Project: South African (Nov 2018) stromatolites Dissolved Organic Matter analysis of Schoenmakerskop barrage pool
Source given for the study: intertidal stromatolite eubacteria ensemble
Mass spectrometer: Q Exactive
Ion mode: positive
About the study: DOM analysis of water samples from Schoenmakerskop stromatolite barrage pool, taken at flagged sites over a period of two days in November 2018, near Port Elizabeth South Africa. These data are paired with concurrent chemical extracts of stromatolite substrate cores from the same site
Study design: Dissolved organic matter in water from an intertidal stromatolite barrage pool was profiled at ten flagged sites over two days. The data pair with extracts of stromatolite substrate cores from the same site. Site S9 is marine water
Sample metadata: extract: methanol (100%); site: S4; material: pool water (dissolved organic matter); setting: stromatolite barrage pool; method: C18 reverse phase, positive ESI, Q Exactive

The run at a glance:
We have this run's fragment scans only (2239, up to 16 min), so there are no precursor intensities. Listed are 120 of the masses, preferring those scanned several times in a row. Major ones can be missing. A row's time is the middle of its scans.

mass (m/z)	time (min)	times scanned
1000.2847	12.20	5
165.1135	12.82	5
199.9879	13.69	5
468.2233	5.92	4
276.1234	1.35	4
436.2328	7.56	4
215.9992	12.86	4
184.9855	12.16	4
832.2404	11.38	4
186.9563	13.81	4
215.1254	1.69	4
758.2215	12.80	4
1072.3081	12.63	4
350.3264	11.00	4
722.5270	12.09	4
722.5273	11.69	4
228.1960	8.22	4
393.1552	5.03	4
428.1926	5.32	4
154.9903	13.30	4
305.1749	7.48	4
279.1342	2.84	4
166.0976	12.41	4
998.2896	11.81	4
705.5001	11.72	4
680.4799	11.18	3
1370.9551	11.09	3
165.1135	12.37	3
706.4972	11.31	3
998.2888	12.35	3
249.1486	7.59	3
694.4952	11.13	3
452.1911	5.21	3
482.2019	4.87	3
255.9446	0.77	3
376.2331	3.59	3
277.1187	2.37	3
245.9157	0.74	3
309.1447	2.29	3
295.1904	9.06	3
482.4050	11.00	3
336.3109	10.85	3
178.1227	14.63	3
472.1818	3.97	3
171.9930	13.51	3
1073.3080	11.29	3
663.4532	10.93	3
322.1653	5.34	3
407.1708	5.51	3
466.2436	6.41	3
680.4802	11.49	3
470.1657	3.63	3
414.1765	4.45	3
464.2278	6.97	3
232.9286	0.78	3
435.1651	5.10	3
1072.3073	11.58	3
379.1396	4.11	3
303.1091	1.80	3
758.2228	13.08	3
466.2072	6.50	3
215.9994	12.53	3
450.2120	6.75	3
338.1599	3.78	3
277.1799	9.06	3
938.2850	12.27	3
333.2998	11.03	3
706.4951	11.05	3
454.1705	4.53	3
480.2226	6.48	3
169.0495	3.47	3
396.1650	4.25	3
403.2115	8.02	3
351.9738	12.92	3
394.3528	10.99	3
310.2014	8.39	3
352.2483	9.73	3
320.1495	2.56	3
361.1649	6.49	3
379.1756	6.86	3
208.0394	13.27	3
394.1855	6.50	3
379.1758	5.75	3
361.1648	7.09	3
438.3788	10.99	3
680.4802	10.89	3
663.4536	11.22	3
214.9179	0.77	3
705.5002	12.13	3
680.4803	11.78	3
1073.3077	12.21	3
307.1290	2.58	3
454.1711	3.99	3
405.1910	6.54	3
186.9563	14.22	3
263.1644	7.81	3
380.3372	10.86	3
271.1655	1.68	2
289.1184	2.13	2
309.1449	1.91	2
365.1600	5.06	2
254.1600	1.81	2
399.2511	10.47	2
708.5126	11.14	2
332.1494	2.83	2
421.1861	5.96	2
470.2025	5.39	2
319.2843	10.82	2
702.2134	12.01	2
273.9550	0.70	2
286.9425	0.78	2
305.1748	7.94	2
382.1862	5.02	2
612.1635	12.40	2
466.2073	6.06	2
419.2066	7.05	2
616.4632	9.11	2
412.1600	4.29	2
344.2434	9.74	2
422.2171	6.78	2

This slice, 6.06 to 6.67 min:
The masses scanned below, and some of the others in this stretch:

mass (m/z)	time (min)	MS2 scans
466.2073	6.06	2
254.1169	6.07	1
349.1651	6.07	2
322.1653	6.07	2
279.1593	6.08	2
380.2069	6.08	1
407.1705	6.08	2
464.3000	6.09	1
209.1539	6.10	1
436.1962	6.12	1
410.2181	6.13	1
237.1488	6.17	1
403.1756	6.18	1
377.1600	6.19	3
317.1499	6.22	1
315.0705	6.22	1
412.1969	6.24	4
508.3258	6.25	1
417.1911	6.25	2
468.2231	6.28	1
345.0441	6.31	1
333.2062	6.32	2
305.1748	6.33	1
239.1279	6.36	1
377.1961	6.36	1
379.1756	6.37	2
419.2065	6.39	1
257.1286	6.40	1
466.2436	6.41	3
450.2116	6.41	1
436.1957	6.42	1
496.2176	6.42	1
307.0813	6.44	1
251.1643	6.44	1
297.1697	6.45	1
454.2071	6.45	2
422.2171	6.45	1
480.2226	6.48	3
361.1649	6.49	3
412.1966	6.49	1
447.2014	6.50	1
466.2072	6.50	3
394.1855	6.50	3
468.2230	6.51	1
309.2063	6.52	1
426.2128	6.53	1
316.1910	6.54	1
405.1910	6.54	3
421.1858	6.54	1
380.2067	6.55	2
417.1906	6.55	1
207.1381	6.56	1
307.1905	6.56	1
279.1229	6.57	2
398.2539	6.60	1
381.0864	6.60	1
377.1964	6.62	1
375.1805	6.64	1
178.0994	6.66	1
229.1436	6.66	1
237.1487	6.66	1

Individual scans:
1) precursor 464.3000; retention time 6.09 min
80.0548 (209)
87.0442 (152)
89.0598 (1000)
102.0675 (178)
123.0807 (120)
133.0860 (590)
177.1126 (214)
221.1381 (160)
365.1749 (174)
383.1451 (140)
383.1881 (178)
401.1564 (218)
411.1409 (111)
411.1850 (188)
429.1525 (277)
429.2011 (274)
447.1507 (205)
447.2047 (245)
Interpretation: Small ions: 133.0860 C6H13O3+, 123.0807 C8H11O+, 89.0598 C4H9O2+, 87.0442 C4H7O2+. Commonly read as 133.0860 (polyethylene glycol unit), 89.0598 (polyethylene glycol unit), though other structures fit. Candidate ion formulas, none certain: C26H42NO6+ 0.19. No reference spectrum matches.

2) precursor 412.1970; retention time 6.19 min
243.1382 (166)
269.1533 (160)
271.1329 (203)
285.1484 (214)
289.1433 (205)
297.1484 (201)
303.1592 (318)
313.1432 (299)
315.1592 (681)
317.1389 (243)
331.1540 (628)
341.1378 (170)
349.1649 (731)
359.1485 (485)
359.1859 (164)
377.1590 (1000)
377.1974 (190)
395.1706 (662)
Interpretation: Likely formula C20H26O8 ([M+NH4]+, ion C20H30NO8+). A better scan would help confirm this.
Fragment ions:
- 395.1706 C20H27O8+ (loss of NH3)
- 377.1590 C20H25O7+ (loss of H2O + NH3)
- 359.1485 C20H23O6+ (loss of 2 H2O + NH3)
- 349.1649 C19H25O6+ (loss of CH5NO2)
- 341.1378 C20H21O5+
- 331.1540 C19H23O5+
- 317.1389 C18H21O5+
- 315.1592 C19H23O4+
- 313.1432 C19H21O4+
- 303.1592 C18H23O4+
- 297.1484 C19H21O3+
- 289.1433 C17H21O4+
- 285.1484 C18H21O3+
- 271.1329 C17H19O3+
- 269.1533 C18H21O2+
- 243.1382 C16H19O2+

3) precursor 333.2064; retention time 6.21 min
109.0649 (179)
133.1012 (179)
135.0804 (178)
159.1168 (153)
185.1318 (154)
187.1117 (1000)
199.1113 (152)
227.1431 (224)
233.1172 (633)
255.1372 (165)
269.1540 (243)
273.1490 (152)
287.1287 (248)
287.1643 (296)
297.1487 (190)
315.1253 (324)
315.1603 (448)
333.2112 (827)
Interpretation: Mass differences fit C2H6O to 287.1643. Small ions: 159.1168 C12H15+, 135.0804 C9H11O+, 133.1012 C10H13+, 109.0649 C7H9O+. No confident formula. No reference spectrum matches.

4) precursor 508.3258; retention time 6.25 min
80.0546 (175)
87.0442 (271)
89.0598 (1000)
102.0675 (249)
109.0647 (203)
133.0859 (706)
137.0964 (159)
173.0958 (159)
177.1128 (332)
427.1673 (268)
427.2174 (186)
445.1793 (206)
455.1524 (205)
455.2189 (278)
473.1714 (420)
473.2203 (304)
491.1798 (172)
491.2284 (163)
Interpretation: Small ions: 137.0964 C9H13O+, 133.0859 C6H13O3+, 109.0647 C7H9O+, 89.0598 C4H9O2+, 87.0442 C4H7O2+. Commonly read as 133.0859 (polyethylene glycol unit), 89.0598 (polyethylene glycol unit), though other structures fit. No confident formula. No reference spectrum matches.

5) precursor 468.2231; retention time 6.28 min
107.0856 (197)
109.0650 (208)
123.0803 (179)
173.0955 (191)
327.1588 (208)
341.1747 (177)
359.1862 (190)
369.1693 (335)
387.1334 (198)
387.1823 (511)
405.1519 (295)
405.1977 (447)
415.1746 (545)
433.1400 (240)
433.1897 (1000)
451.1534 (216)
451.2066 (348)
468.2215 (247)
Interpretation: Likely formula C23H30O9 ([M+NH4]+, ion C23H34NO9+).
Fragment ions:
- 468.2215 C23H34NO9+ precursor
- 415.1746 C23H27O7+ (loss of 2 H2O + NH3)
- 369.1693 C22H25O5+
- 359.1862 C21H27O5+
- 341.1747 C21H25O4+
- 327.1588 C20H23O4+
- 173.0955 C12H13O+
- 123.0803 C8H11O+
- 109.0650 C7H9O+
- 107.0856 C8H11+

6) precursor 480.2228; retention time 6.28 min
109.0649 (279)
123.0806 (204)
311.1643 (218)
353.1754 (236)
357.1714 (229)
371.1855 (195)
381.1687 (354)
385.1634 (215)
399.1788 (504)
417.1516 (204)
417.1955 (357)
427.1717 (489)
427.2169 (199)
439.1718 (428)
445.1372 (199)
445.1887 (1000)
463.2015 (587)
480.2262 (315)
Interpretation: Likely formula C24H30O9 ([M+NH4]+, ion C24H34NO9+).
Fragment ions:
- 480.2262 C24H34NO9+ precursor
- 385.1634 C22H25O6+
- 381.1687 C23H25O5+
- 371.1855 C22H27O5+
- 353.1754 C22H25O4+
- 311.1643 C20H23O3+
- 123.0806 C8H11O+
- 109.0649 C7H9O+

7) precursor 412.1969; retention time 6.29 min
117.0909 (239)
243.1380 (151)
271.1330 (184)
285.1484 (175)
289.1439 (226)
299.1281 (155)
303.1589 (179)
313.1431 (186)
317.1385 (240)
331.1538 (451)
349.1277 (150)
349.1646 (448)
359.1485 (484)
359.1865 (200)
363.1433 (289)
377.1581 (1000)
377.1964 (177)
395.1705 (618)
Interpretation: Likely formula C20H26O8 ([M+NH4]+, ion C20H30NO8+).
Fragment ions:
- 395.1705 C20H27O8+ (loss of NH3)
- 363.1433 C19H23O7+
- 359.1485 C20H23O6+ (loss of 2 H2O + NH3)
- 349.1646 C19H25O6+ (loss of CH5NO2)
- 349.1277 C18H21O7+
- 331.1538 C19H23O5+
- 317.1385 C18H21O5+
- 313.1431 C19H21O4+
- 303.1589 C18H23O4+
- 299.1281 C18H19O4+
- 289.1439 C17H21O4+
- 285.1484 C18H21O3+
- 271.1330 C17H19O3+
- 243.1380 C16H19O2+
- 117.0909 C6H13O2+

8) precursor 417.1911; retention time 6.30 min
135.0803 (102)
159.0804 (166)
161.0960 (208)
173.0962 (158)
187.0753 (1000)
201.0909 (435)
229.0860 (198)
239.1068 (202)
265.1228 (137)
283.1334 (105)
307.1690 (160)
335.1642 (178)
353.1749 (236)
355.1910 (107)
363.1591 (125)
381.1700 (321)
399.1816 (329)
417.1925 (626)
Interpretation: Likely formula C23H28O7 ([M+H]+, ion C23H29O7+).
Fragment ions:
- 417.1925 C23H29O7+ precursor
- 381.1700 C23H25O5+ (loss of 2 H2O)
- 363.1591 C23H23O4+ (loss of 3 H2O)
- 355.1910 C22H27O4+ (loss of CH2O3)
- 353.1749 C22H25O4+ (loss of CH2O2 + H2O)
- 335.1642 C22H23O3+
- 307.1690 C21H23O2+
- 283.1334 C18H19O3+
- 265.1228 C18H17O2+
- 239.1068 C16H15O2+
- 229.0860 C14H13O3+
- 201.0909 C13H13O2+
- 187.0753 C12H11O2+
- 173.0962 C12H13O+
- 161.0960 C11H13O+
- 159.0804 C11H11O+
- 135.0803 C9H11O+

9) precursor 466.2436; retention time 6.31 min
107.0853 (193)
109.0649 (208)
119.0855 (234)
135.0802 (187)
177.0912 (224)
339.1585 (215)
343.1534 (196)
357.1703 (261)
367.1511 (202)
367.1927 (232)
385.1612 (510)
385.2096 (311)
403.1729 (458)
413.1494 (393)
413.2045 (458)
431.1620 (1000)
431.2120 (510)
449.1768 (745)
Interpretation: Best ion formula, uncertain: C24H36NO8+. A better scan would help confirm this.
Fragment ions:
- 413.2045 C20H31NO8+•
- 385.2096 C19H31NO7+•
- 357.1703 C21H25O5+
- 339.1585 C21H23O4+
- 177.0912 C11H13O2+
- 135.0802 C9H11O+
- 119.0855 C9H11+
- 109.0649 C7H9O+
- 107.0853 C8H11+

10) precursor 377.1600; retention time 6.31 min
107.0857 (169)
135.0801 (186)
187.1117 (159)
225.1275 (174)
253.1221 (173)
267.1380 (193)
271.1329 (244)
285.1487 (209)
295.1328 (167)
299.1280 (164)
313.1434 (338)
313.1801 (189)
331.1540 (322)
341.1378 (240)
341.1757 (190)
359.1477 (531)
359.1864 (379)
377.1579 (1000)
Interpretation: Likely formula C20H24O7 ([M+H]+, ion C20H25O7+).
Fragment ions:
- 377.1579 C20H25O7+ precursor
- 341.1378 C20H21O5+ (loss of 2 H2O)
- 331.1540 C19H23O5+ (loss of CH2O2)
- 313.1434 C19H21O4+ (loss of CH2O2 + H2O)
- 299.1280 C18H19O4+ (loss of C2H6O3)
- 295.1328 C19H19O3+
- 285.1487 C18H21O3+ (loss of C2H4O4)
- 271.1329 C17H19O3+
- 267.1380 C18H19O2+
- 253.1221 C17H17O2+
- 225.1275 C16H17O+
- 187.1117 C13H15O+
- 135.0801 C9H11O+
- 107.0857 C8H11+

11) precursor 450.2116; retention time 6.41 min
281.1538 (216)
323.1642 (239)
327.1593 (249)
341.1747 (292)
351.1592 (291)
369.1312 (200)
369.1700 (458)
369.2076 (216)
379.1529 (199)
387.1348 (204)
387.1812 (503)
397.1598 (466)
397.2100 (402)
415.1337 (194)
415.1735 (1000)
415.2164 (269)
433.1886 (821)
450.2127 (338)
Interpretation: Best ion formula, uncertain: C23H32NO8+.
Fragment ions:
- 450.2127 C23H32NO8+ precursor
- 397.2100 C20H31NO7+•
- 387.1812 C22H27O6+ (loss of CH5NO2)
- 379.1529 C23H23O5+
- 369.1700 C22H25O5+
- 351.1592 C22H23O4+
- 341.1747 C21H25O4+
- 327.1593 C20H23O4+
- 323.1642 C21H23O3+
- 281.1538 C19H21O2+

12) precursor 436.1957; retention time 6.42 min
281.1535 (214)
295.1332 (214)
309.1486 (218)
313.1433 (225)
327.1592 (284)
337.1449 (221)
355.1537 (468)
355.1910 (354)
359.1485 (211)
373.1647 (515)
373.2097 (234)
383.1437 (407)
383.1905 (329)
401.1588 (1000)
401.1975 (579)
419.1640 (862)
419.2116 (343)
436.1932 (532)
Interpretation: Mass differences fit H2O + NH3 to 401.1588. No confident formula. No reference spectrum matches.

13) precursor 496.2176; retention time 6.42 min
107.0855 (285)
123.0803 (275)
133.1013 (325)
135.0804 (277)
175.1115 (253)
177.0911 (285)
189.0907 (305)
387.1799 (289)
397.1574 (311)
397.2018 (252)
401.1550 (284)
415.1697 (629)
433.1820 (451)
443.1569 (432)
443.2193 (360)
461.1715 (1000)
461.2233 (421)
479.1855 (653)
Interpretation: Likely formula C24H30O10 ([M+NH4]+, ion C24H34NO10+).
Fragment ions:
- 387.1799 C22H27O6+
- 189.0907 C12H13O2+
- 177.0911 C11H13O2+
- 175.1115 C12H15O+
- 135.0804 C9H11O+
- 133.1013 C10H13+
- 123.0803 C8H11O+
- 107.0855 C8H11+

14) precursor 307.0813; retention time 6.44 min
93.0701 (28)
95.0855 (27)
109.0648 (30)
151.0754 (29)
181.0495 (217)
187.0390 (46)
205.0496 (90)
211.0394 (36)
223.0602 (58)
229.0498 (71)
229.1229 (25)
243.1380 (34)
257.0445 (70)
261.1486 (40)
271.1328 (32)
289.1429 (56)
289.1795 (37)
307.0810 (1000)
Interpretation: Likely formula C15H14O7 ([M+H]+, ion C15H15O7+).
Fragment ions:
- 307.0810 C15H15O7+ precursor
- 257.0445 C14H9O5+
- 229.0498 C13H9O4+ (loss of C2H6O3)
- 223.0602 C11H11O5+ (loss of C4H4O2)
- 211.0394 C13H7O3+
- 205.0496 C11H9O4+
- 187.0390 C11H7O3+
- 181.0495 C9H9O4+
- 151.0754 C9H11O2+
- 109.0648 C7H9O+
- 95.0855 C7H11+
- 93.0701 C7H9+

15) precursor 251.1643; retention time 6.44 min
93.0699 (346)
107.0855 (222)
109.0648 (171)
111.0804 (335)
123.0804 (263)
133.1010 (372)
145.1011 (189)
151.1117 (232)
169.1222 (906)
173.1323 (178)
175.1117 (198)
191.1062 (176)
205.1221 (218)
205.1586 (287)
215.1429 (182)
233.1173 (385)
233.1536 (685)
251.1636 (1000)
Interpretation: Likely formula C15H22O3 ([M+H]+, ion C15H23O3+).
Fragment ions:
- 251.1636 C15H23O3+ precursor
- 233.1536 C15H21O2+ (loss of H2O)
- 215.1429 C15H19O+ (loss of 2 H2O)
- 205.1586 C14H21O+ (loss of CH2O2)
- 205.1221 C13H17O2+ (loss of C2H6O)
- 191.1062 C12H15O2+ (loss of C3H8O)
- 175.1117 C12H15O+ (loss of C3H8O2)
- 173.1323 C13H17+ (loss of C2H6O3)
- 169.1222 C10H17O2+ (loss of C5H6O)
- 151.1117 C10H15O+
- 145.1011 C11H13+
- 133.1010 C10H13+
- 123.0804 C8H11O+
- 111.0804 C7H11O+
- 109.0648 C7H9O+
- 107.0855 C8H11+
- 93.0699 C7H9+

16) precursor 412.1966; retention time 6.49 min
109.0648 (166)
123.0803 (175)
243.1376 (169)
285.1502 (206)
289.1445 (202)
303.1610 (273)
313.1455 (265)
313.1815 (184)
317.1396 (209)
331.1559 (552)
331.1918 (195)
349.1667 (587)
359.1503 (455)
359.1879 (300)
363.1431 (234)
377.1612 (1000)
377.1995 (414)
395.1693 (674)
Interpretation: Likely formula C20H26O8 ([M+NH4]+, ion C20H30NO8+).

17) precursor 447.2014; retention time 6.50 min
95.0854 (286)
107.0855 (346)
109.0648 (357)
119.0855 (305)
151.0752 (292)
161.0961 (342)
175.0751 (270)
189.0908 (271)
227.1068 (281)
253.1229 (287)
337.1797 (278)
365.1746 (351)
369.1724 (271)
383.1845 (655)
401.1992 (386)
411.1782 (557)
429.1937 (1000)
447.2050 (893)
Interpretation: Mass differences fit CH2O2 + H2O to 383.1845. Small ions: 151.0752 C9H11O2+, 119.0855 C9H11+, 109.0648 C7H9O+, 107.0855 C8H11+, 95.0854 C7H11+. No confident formula. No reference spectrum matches.

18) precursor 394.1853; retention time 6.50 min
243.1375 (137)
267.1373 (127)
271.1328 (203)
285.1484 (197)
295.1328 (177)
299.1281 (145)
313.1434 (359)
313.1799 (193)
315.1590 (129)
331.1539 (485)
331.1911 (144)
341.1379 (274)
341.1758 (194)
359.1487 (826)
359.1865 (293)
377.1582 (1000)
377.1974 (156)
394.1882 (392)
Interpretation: Likely formula C20H24O7 ([M+NH4]+, ion C20H28NO7+).
Fragment ions:
- 394.1882 C20H28NO7+ precursor
- 359.1487 C20H23O6+ (loss of H2O + NH3)
- 341.1379 C20H21O5+ (loss of 2 H2O + NH3)
- 331.1539 C19H23O5+ (loss of CH5NO2)
- 315.1590 C19H23O4+ (loss of CH5NO3)
- 313.1434 C19H21O4+
- 299.1281 C18H19O4+
- 295.1328 C19H19O3+
- 285.1484 C18H21O3+
- 271.1328 C17H19O3+
- 267.1373 C18H19O2+
- 243.1375 C16H19O2+

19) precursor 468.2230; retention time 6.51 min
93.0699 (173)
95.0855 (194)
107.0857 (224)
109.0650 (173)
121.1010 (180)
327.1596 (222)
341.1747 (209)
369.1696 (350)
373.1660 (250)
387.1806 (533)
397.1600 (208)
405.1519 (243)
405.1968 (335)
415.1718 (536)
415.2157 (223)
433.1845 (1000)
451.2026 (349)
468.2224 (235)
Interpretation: Likely formula C23H30O9 ([M+NH4]+, ion C23H34NO9+).
Fragment ions:
- 468.2224 C23H34NO9+ precursor
- 433.1845 C23H29O8+ (loss of H2O + NH3)
- 387.1806 C22H27O6+
- 369.1696 C22H25O5+
- 341.1747 C21H25O4+
- 327.1596 C20H23O4+
- 121.1010 C9H13+
- 109.0650 C7H9O+
- 107.0857 C8H11+
- 95.0855 C7H11+
- 93.0699 C7H9+

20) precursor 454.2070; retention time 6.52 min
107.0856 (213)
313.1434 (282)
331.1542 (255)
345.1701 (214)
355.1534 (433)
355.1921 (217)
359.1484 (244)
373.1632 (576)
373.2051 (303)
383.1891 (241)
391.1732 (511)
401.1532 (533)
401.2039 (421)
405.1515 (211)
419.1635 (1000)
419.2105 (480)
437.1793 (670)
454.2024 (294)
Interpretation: Ion formula C22H32NO9+; adduct and structure open.
Fragment ions:
- 454.2024 C22H32NO9+ precursor
- 437.1793 C22H29O9+ (loss of NH3)
- 401.2039 C19H31NO8+•
- 359.1484 C20H23O6+
- 355.1534 C21H23O5+
- 345.1701 C20H25O5+
- 331.1542 C19H23O5+
- 313.1434 C19H21O4+
- 107.0856 C8H11+

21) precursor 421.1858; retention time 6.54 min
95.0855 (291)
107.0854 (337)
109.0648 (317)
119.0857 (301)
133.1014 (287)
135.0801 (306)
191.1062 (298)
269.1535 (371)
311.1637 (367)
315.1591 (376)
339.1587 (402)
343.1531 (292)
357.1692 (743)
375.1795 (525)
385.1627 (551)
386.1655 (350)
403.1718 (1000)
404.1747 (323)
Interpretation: Mass differences fit CH2O2 to 375.1795, CH2O2 + H2O to 357.1692. Small ions: 135.0801 C9H11O+, 133.1014 C10H13+, 119.0857 C9H11+, 109.0648 C7H9O+, 107.0854 C8H11+, 95.0855 C7H11+. No confident formula. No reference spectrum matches.

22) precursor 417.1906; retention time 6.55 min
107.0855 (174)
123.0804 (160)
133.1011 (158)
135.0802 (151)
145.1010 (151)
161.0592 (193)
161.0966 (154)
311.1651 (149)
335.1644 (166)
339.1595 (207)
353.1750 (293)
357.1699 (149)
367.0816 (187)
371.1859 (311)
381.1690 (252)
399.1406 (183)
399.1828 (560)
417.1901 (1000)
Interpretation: Likely formula C23H28O7 ([M+H]+, ion C23H29O7+).
Fragment ions:
- 417.1901 C23H29O7+ precursor
- 381.1690 C23H25O5+ (loss of 2 H2O)
- 371.1859 C22H27O5+ (loss of CH2O2)
- 357.1699 C21H25O5+ (loss of C2H4O2)
- 353.1750 C22H25O4+ (loss of CH2O2 + H2O)
- 339.1595 C21H23O4+ (loss of C2H6O3)
- 335.1644 C22H23O3+
- 311.1651 C20H23O3+
- 161.0966 C11H13O+
- 161.0592 C10H9O2+
- 145.1010 C11H13+
- 135.0802 C9H11O+
- 133.1011 C10H13+
- 123.0804 C8H11O+
- 107.0855 C8H11+

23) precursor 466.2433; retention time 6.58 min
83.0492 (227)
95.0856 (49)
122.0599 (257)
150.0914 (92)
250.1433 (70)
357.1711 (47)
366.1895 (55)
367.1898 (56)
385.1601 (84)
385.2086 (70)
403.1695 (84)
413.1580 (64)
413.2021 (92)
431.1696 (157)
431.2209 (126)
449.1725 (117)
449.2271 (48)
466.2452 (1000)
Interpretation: Best ion formula, uncertain: C24H36NO8+.
Fragment ions:
- 466.2452 C24H36NO8+ precursor
- 385.2086 C19H31NO7+•
- 367.1898 C23H27O4+
- 250.1433 C14H20NO3+
- 150.0914 C9H12NO+
- 122.0599 C7H8NO+
- 95.0856 C7H11+
- 83.0492 C5H7O+

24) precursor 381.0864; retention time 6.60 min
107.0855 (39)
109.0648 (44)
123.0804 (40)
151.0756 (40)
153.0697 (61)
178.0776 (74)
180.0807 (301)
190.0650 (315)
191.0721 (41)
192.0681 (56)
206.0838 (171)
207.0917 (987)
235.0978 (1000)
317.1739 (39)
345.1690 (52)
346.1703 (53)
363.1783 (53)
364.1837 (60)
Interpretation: Tentatively O=C(O)c1c(Cl)ncn1Cc1ccc(-c2ccccc2-c2nn[nH]n2)cc1 or a related isomer (C18H13ClN6O2, [M+H]+).
Possible structures for C18H13ClN6O2 [M+H]+ (probability):
- O=C(O)c1c(Cl)ncn1Cc1ccc(-c2ccccc2-c2nn[nH]n2)cc1, p=0.18
- O=c1[nH]c(=O)n(Cc2ccc(-c3ccccc3-c3nn[nH]n3)cc2)cc1Cl (in silico), p=0.03
- other, p=0.79
Fragment ions:
- 235.0978 C14H11N4+
- 207.0917 C14H11N2+
- 206.0838 C14H10N2+•
- 190.0650 C14H8N+
- 180.0807 C13H10N+
- 153.0697 C12H9+
- 109.0648 C7H9O+

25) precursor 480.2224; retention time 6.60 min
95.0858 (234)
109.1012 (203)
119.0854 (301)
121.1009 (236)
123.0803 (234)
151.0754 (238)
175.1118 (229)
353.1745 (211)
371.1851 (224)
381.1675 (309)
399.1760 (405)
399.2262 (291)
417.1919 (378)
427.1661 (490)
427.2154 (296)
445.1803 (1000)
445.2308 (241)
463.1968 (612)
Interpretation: Likely formula C24H30O9 ([M+NH4]+, ion C24H34NO9+).
Fragment ions:
- 463.1968 C24H31O9+ (loss of NH3)
- 417.1919 C23H29O7+ (loss of CH5NO2)
- 371.1851 C22H27O5+
- 353.1745 C22H25O4+
- 175.1118 C12H15O+
- 151.0754 C9H11O2+
- 123.0803 C8H11O+
- 121.1009 C9H13+
- 119.0854 C9H11+
- 109.1012 C8H13+
- 95.0858 C7H11+

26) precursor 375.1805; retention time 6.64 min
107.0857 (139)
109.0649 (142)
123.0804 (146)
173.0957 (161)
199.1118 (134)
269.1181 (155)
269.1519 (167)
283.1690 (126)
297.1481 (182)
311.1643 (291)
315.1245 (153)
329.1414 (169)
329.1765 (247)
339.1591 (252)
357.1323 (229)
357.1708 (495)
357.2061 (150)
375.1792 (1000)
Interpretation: Ion formula C21H27O6+; adduct and structure open.
Fragment ions:
- 375.1792 C21H27O6+ precursor
- 339.1591 C21H23O4+ (loss of 2 H2O)
- 311.1643 C20H23O3+ (loss of CH2O2 + H2O)
- 297.1481 C19H21O3+ (loss of C2H6O3)
- 283.1690 C19H23O2+ (loss of C2H4O4)
- 269.1181 C17H17O3+
- 199.1118 C14H15O+
- 173.0957 C12H13O+
- 123.0804 C8H11O+
- 109.0649 C7H9O+
- 107.0857 C8H11+

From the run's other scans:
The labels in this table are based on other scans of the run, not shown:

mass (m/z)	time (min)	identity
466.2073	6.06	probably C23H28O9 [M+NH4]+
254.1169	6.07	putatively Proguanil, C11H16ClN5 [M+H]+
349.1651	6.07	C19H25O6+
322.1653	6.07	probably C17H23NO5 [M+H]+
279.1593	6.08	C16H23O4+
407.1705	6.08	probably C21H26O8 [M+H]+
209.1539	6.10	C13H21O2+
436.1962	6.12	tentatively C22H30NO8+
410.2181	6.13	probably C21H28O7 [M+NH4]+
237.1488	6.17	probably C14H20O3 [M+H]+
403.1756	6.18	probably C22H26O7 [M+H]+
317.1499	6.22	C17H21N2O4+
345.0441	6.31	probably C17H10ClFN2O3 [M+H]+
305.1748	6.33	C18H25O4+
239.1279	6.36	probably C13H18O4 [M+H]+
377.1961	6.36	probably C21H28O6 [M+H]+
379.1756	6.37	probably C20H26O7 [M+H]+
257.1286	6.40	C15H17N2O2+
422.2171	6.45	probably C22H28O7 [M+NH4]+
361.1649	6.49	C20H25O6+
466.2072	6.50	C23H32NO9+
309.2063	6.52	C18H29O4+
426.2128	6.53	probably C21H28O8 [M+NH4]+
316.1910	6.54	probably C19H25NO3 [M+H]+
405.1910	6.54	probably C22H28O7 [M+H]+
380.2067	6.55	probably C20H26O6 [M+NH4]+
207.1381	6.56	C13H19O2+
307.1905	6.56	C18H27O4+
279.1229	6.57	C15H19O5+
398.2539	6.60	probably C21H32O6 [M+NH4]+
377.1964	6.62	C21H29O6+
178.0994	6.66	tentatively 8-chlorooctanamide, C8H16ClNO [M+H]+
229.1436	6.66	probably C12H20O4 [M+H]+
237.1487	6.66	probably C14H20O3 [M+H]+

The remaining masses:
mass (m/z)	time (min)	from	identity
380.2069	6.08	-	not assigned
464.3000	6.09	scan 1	not assigned
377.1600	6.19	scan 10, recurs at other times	probably C20H24O7 [M+H]+ (perhaps background, or a peak's tail)
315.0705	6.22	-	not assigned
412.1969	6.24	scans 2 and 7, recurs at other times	probably C20H26O8 [M+NH4]+ (perhaps background, or a peak's tail)
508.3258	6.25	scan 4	not assigned
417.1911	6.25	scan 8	probably C23H28O7 [M+H]+
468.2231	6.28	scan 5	probably C23H30O9 [M+NH4]+
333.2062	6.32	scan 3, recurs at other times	not assigned (perhaps background, or a peak's tail)
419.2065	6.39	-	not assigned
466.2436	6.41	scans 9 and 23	tentatively C24H36NO8+
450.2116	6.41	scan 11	tentatively C23H32NO8+
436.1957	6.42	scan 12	not assigned
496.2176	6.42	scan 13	probably C24H30O10 [M+NH4]+
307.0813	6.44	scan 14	probably C15H14O7 [M+H]+
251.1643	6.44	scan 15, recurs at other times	probably C15H22O3 [M+H]+ (perhaps background, or a peak's tail)
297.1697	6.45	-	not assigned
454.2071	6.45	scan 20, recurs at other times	C22H32NO9+ (perhaps background, or a peak's tail)
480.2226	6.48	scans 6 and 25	probably C24H30O9 [M+NH4]+
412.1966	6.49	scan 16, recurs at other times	probably C20H26O8 [M+NH4]+ (perhaps background, or a peak's tail)
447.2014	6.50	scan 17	not assigned
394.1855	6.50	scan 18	probably C20H24O7 [M+NH4]+
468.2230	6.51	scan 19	probably C23H30O9 [M+NH4]+
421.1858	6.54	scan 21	not assigned
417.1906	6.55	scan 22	probably C23H28O7 [M+H]+
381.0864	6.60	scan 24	tentatively O=C(O)c1c(Cl)ncn1Cc1ccc(-c2ccccc2-c2nn[nH]n2)cc1 or an isomer, C18H13ClN6O2 [M+H]+
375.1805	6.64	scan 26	C21H27O6+